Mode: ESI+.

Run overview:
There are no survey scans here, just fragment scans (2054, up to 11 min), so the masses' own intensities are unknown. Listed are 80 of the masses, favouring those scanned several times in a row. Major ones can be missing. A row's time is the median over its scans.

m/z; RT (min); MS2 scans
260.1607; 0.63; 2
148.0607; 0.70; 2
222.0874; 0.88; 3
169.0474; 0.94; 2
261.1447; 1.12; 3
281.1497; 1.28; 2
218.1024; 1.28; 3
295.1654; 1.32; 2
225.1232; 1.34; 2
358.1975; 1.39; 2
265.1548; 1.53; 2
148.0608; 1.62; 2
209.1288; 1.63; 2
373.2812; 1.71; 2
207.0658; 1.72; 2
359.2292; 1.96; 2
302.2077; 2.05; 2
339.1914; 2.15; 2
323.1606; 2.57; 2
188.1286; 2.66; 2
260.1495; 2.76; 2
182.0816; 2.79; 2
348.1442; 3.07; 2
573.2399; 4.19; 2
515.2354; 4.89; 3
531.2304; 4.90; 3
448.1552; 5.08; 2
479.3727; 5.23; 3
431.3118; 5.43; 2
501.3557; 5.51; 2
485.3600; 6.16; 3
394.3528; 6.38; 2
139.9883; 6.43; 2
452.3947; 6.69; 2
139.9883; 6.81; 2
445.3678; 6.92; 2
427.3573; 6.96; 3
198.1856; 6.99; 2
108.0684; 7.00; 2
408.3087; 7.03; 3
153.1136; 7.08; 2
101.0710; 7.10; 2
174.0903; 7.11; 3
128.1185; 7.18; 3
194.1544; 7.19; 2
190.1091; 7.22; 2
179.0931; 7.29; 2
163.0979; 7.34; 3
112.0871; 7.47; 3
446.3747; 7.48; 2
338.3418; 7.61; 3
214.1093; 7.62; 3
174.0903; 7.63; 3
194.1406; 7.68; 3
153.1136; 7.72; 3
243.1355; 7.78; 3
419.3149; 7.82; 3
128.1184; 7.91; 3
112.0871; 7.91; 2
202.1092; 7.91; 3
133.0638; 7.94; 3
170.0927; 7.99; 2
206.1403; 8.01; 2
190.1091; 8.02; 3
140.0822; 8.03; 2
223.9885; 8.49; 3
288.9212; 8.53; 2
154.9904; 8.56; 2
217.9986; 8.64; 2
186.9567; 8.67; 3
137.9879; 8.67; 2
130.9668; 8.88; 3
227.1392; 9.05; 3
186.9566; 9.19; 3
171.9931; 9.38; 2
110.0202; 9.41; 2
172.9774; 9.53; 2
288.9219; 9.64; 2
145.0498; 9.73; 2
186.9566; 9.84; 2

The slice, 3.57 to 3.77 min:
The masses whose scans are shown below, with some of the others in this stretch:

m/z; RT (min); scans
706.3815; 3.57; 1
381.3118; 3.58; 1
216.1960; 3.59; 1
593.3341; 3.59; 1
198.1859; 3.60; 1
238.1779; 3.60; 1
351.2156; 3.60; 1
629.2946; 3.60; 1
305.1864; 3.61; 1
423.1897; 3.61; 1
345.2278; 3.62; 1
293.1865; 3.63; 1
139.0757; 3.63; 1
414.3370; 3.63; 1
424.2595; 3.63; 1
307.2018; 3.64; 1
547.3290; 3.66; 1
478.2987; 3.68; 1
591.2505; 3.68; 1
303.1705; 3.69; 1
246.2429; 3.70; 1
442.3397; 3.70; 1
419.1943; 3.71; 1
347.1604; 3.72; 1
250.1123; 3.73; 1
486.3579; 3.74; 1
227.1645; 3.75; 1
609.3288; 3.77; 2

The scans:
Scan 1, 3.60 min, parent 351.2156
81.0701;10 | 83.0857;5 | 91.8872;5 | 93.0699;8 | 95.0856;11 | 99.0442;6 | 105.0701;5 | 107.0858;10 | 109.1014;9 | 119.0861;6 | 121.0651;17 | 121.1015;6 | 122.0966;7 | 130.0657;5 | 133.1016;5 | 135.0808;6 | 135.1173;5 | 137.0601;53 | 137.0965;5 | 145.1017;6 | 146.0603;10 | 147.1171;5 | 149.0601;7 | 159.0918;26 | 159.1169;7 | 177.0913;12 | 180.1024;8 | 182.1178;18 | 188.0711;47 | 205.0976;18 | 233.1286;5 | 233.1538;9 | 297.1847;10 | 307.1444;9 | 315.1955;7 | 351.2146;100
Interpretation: Ion formula probably C18H32NaO5+. This ion alone may not settle the call. Estimated probability 0.59.
Annotated peaks: 81.0701: C6H9+; 83.0857: C6H11+; 93.0699: C7H9+; 95.0856: C7H11+; 99.0442: C5H7O2+; 105.0701: C8H9+; 107.0858: C8H11+; 109.1014: C8H13+; 119.0861: C9H11+; 121.0651: C8H9O+; 121.1015: C9H13+; 133.1016: C10H13+; 135.0808: C9H11O+; 135.1173: C10H15+; 137.0601: C8H9O2+; 137.0965: C9H13O+; 145.1017: C11H13+; 147.1171: C11H15+; 149.0601: C9H9O2+; 159.1169: C12H15+; 177.0913: C11H13O2+; 233.1538: C15H21O2+; 351.2146: C18H32NaO5+ (precursor)

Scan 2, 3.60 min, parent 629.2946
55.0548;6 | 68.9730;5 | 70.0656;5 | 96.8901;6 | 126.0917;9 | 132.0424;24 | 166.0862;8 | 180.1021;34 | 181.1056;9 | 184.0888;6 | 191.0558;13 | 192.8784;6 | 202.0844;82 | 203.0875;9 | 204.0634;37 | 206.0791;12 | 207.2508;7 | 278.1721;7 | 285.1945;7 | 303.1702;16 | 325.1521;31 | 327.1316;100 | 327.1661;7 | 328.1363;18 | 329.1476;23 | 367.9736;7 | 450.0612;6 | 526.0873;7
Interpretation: Ion formula probably C33H42N4NaO7+. Estimated probability 0.56.
Annotated peaks: 55.0548: C4H7+; 70.0656: C4H8N+; 126.0917: C7H12NO+; 132.0424: C6H7NNaO+; 166.0862: C9H12NO2+; 180.1021: C10H14NO2+; 202.0844: C10H13NNaO2+; 204.0634: C9H11NNaO3+; 206.0791: C9H13NNaO3+; 285.1945: C16H26N2NaO+; 303.1702: C17H23N2O3+; 327.1661: C14H23N4O5+; 329.1476: C16H22N2NaO4+

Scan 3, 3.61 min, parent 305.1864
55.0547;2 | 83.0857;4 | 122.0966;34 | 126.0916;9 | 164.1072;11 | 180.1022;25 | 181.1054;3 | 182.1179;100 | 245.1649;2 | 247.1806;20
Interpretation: Ion formula probably C17H25N2O3+. A better scan would help confirm this. Estimated probability 0.54.
Annotated peaks: 122.0966: C8H12N+; 126.0916: C7H12NO+; 164.1072: C10H14NO+; 180.1022: C10H14NO2+; 182.1179: C10H16NO2+; 247.1806: C15H23N2O+ (loss of C2H2O2)

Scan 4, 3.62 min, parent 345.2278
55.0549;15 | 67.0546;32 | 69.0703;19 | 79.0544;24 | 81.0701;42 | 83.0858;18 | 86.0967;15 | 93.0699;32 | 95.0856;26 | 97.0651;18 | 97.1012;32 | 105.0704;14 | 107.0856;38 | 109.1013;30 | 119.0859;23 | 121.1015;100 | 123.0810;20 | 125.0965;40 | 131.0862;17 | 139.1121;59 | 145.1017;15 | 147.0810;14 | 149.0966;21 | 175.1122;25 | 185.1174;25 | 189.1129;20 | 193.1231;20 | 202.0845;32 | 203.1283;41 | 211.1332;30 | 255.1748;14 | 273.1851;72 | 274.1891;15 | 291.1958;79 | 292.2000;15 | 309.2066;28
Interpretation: Mass differences fit 2 H2O to 309.2066, 3 H2O to 291.1958. By mass alone: 145.1017 C11H13+, 139.1121 C9H15O+, 131.0862 C10H11+, 125.0965 C8H13O+, 123.0810 C8H11O+, 121.1015 C9H13+, 119.0859 C9H11+, 109.1013 C8H13+, 107.0856 C8H11+, 105.0704 C8H9+, 97.1012 C7H13+, 97.0651 C6H9O+, 95.0856 C7H11+, 93.0699 C7H9+, 86.0967 C5H12N+, 83.0858 C6H11+, 81.0701 C6H9+, 79.0544 C6H7+, 69.0703 C5H9+, 67.0546 C5H7+, 55.0549 C4H7+. Commonly read as 86.0967 (leucine or isoleucine immonium), though other structures fit. No formula scored well. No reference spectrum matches.

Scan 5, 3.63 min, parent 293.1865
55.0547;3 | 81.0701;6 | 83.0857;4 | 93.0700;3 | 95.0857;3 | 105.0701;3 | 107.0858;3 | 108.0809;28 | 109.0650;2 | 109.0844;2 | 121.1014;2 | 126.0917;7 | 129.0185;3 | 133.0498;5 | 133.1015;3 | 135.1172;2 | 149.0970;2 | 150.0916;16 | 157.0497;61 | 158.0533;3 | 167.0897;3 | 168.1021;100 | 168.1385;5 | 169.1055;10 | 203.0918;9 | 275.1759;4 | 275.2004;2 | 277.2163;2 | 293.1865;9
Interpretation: Ion formula probably C16H25N2O3+. A better scan would help confirm this. Estimated probability 0.88.
Annotated peaks: 81.0701: C6H9+; 83.0857: C6H11+; 108.0809: C7H10N+; 126.0917: C7H12NO+; 150.0916: C9H12NO+; 168.1021: C9H14NO2+; 168.1385: C10H18NO+; 275.1759: C16H23N2O2+ (loss of H2O); 293.1865: C16H25N2O3+ (precursor)

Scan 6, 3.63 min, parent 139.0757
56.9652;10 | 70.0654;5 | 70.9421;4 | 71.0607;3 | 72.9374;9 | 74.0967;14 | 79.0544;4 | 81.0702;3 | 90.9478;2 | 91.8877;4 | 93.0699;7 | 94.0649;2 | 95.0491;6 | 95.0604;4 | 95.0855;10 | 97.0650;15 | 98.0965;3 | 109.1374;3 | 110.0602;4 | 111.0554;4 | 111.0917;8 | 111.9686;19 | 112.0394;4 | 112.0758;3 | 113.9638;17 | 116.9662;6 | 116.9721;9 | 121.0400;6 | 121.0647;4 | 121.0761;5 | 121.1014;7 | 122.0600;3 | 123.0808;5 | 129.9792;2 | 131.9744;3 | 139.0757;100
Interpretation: Mass differences fit C2H2O to 97.0650, CO2 to 95.0855, CH2O2 to 93.0699, C2H4O2 to 79.0544. By mass alone: 123.0808 C8H11O+, 121.0647 C8H9O+, 111.0554 C5H7N2O+, 110.0602 C6H8NO+, 97.0650 C6H9O+, 95.0855 C7H11+, 95.0604 C5H7N2+, 95.0491 C6H7O+, 94.0649 C6H8N+, 93.0699 C7H9+, 81.0702 C6H9+, 79.0544 C6H7+, 74.0967 C4H12N+, 71.0607 C3H7N2+, 70.0654 C4H8N+. Commonly read as 70.0654 (proline immonium), though other structures fit. No formula scored well. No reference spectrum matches.

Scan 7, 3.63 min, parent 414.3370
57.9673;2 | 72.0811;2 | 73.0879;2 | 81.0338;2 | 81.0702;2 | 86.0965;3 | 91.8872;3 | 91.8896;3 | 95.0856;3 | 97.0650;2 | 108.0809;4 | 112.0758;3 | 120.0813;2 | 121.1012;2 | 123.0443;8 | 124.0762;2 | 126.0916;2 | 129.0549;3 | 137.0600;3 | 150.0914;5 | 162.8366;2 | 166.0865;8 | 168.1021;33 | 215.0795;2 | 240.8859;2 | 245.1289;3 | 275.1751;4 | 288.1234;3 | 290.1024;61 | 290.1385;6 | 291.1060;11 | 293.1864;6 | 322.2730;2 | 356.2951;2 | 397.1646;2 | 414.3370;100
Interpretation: Ion formula probably C27H44NO2+. A better scan would help confirm this.

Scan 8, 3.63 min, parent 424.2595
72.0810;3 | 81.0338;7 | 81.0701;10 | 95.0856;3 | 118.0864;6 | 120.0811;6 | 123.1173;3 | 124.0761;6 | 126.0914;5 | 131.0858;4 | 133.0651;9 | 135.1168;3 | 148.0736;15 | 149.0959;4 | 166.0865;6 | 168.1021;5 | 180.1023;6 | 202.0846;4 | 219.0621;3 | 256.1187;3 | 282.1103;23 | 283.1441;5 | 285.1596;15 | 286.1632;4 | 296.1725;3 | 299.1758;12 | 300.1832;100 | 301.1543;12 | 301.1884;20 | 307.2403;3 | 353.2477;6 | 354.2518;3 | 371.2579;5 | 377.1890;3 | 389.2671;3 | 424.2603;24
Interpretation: Ion formula probably C25H34N3O3+. May be an in-source fragment. Estimated probability 0.70.
Annotated peaks: 81.0338: C5H5O+; 81.0701: C6H9+; 118.0864: C5H12NO2+; 120.0811: C8H10N+; 124.0761: C7H10NO+; 126.0914: C7H12NO+; 133.0651: C9H9O+; 166.0865: C9H12NO2+; 168.1021: C9H14NO2+; 180.1023: C10H14NO2+; 283.1441: C17H19N2O2+; 285.1596: C17H21N2O2+; 299.1758: C18H23N2O2+; 300.1832: C18H24N2O2+•; 301.1543: C17H21N2O3+; 353.2477: C24H33O2+ (loss of CHN3O); 424.2603: C25H34N3O3+ (precursor)

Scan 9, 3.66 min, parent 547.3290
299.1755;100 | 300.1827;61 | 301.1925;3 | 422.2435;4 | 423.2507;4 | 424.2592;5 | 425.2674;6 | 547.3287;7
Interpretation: C32H43N4O4+; most likely C32H42N4O4 as [M+H]+. No structure assigned. Estimated probability 0.80.
Annotated peaks: 299.1755: C18H23N2O2+; 300.1827: C18H24N2O2+•; 422.2435: C25H32N3O3+; 424.2592: C25H34N3O3+; 547.3287: C32H43N4O4+ (precursor)

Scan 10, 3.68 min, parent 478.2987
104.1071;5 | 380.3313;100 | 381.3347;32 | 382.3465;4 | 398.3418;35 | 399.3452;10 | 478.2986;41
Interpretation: Ion formula probably C27H44NO4S+. Estimated probability 0.63.
Annotated peaks: 104.1071: C5H14NO+; 380.3313: C27H42N+ (loss of H2O4S); 382.3465: C27H44N+ (loss of O4S); 398.3418: C27H44NO+ (loss of SO3); 478.2986: C27H44NO4S+ (precursor)

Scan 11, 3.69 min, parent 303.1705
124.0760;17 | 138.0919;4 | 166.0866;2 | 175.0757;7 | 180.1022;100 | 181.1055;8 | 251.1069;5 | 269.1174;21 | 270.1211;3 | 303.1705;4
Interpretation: Ion formula probably C17H23N2O3+. Estimated probability 0.53.
Annotated peaks: 124.0760: C7H10NO+; 138.0919: C8H12NO+; 175.0757: C11H11O2+; 180.1022: C10H14NO2+; 303.1705: C17H23N2O3+ (precursor)

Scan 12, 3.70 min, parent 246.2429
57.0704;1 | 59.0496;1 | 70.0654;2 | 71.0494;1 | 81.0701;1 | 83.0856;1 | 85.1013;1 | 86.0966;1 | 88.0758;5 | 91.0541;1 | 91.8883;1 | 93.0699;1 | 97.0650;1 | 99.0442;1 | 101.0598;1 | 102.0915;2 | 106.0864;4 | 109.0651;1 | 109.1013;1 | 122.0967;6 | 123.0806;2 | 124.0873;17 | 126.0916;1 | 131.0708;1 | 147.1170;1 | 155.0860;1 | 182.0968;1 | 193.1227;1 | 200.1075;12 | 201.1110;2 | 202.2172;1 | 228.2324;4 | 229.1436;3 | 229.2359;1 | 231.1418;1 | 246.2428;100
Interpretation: Ion formula C14H32NO2+; adduct and structure open.

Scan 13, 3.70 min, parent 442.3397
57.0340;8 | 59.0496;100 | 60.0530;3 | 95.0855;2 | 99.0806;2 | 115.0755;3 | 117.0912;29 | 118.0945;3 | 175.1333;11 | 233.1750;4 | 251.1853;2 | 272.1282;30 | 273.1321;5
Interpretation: Likely PPG (7), CC(O)COC(C)COC(C)COC(C)COC(C)COC(C)COC(C)CO (C21H44O8, [M+NH4]+). Estimated probability 0.83. Class: Organooxygen compounds.
Candidates for C21H44O8 [M+NH4]+, with the chance of each: PPG (7), CC(O)COC(C)COC(C)COC(C)COC(C)COC(C)COC(C)CO (83%); CC(O)COCC(C)OCC(C)OCC(C)OCC(C)OCC(C)OCC(C)O (3%); not listed (14%)
Annotated peaks: 57.0340: C3H5O+; 59.0496: C3H7O+; 117.0912: C6H13O2+; 175.1333: C9H19O3+

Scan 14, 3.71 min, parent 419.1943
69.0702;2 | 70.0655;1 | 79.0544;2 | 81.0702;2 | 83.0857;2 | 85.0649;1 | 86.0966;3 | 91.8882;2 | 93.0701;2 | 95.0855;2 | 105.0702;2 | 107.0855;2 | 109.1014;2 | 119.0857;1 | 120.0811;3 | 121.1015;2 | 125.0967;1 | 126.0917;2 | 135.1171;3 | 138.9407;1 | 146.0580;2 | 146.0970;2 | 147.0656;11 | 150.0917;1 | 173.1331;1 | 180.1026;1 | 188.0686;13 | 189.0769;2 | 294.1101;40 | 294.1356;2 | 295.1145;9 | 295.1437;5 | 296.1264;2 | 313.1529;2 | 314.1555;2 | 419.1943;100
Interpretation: Ion formula probably C23H28N2NaO4+. Estimated probability 0.60.
Annotated peaks: 79.0544: C6H7+; 81.0702: C6H9+; 83.0857: C6H11+; 86.0966: C5H12N+; 93.0701: C7H9+; 95.0855: C7H11+; 107.0855: C8H11+; 109.1014: C8H13+; 120.0811: C8H10N+; 121.1015: C9H13+; 126.0917: C7H12NO+; 135.1171: C10H15+; 146.0580: C7H9NNaO+; 146.0970: C10H12N+; 147.0656: C6H11O4+; 188.0686: C9H11NNaO2+; 294.1101: C16H17NNaO3+; 295.1437: C18H19N2O2+; 296.1264: C16H19NNaO3+; 314.1555: C22H20NO+; 419.1943: C23H28N2NaO4+ (precursor)

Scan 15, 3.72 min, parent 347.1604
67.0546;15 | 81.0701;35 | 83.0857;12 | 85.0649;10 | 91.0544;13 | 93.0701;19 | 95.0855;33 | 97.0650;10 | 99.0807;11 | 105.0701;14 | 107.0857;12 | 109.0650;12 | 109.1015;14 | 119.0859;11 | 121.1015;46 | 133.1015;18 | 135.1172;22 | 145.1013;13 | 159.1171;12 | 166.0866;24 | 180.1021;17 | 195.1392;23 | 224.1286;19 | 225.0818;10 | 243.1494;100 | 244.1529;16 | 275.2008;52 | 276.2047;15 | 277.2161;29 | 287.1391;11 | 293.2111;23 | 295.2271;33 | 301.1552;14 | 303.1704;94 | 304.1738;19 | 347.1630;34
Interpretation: C18H23N2O5+; most likely C18H22N2O5 as [M+H]+. No structure assigned. Estimated probability 0.91.
Annotated peaks: 67.0546: C5H7+; 81.0701: C6H9+; 83.0857: C6H11+; 85.0649: C5H9O+; 91.0544: C7H7+; 93.0701: C7H9+; 95.0855: C7H11+; 97.0650: C6H9O+; 99.0807: C6H11O+; 105.0701: C8H9+; 107.0857: C8H11+; 109.0650: C7H9O+; 109.1015: C8H13+; 119.0859: C9H11+; 121.1015: C9H13+; 133.1015: C10H13+; 135.1172: C10H15+; 145.1013: C11H13+; 159.1171: C12H15+; 166.0866: C9H12NO2+; 180.1021: C10H14NO2+; 195.1392: C12H19O2+; 224.1286: C12H18NO3+; 243.1494: C15H19N2O+; 287.1391: C16H19N2O3+ (loss of C2H4O2); 301.1552: C17H21N2O3+ (loss of CH2O2); 303.1704: C17H23N2O3+ (loss of CO2); 347.1630: C18H23N2O5+ (precursor)

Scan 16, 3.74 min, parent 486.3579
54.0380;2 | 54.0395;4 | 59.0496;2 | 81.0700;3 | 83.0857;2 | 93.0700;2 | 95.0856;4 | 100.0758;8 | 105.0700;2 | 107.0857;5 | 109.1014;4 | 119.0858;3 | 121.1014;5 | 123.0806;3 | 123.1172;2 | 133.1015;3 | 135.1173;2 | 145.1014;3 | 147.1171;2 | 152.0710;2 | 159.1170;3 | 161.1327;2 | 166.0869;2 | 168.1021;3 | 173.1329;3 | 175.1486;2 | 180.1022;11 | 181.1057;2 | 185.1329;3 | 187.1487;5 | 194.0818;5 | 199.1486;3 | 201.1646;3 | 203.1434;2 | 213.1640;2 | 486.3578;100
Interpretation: Ion formula C30H48NO4+; adduct and structure open. Estimated probability 0.97.
Annotated peaks: 59.0496: C3H7O+; 81.0700: C6H9+; 83.0857: C6H11+; 93.0700: C7H9+; 95.0856: C7H11+; 100.0758: C5H10NO+; 105.0700: C8H9+; 107.0857: C8H11+; 109.1014: C8H13+; 119.0858: C9H11+; 121.1014: C9H13+; 123.0806: C8H11O+; 123.1172: C9H15+; 133.1015: C10H13+; 135.1173: C10H15+; 145.1014: C11H13+; 147.1171: C11H15+; 152.0710: C8H10NO2+; 159.1170: C12H15+; 161.1327: C12H17+; 166.0869: C9H12NO2+; 168.1021: C9H14NO2+; 173.1329: C13H17+; 175.1486: C13H19+; 180.1022: C10H14NO2+; 185.1329: C14H17+; 187.1487: C14H19+; 194.0818: C10H12NO3+; 199.1486: C15H19+; 201.1646: C15H21+; 203.1434: C14H19O+; 213.1640: C16H21+; 486.3578: C30H48NO4+ (precursor)

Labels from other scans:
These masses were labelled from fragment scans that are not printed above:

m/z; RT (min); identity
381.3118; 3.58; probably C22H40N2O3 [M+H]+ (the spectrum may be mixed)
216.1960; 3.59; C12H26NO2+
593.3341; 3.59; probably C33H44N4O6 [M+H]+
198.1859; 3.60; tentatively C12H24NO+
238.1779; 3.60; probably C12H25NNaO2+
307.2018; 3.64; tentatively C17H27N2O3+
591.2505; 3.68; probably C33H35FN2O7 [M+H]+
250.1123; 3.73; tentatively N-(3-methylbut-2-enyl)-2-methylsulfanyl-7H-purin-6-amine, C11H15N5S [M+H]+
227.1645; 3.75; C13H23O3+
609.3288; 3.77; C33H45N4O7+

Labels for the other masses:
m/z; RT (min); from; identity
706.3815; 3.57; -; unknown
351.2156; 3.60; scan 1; tentatively C18H32NaO5+
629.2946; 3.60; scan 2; tentatively C33H42N4NaO7+
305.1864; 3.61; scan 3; tentatively C17H25N2O3+
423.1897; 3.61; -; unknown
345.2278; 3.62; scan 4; unknown
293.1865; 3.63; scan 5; tentatively C16H25N2O3+
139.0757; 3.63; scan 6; unknown
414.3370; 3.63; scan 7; tentatively C27H44NO2+
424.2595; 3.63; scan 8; tentatively C25H34N3O3+
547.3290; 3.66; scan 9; probably C32H42N4O4 [M+H]+
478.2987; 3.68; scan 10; tentatively C27H44NO4S+
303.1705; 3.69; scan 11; tentatively C17H23N2O3+
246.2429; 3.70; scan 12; probably C14H32NO2+
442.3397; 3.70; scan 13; likely PPG (7), C21H44O8 [M+NH4]+, usually a lab contaminant
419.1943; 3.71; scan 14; tentatively C23H28N2NaO4+
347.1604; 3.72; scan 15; probably C18H22N2O5 [M+H]+
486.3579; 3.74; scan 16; C30H48NO4+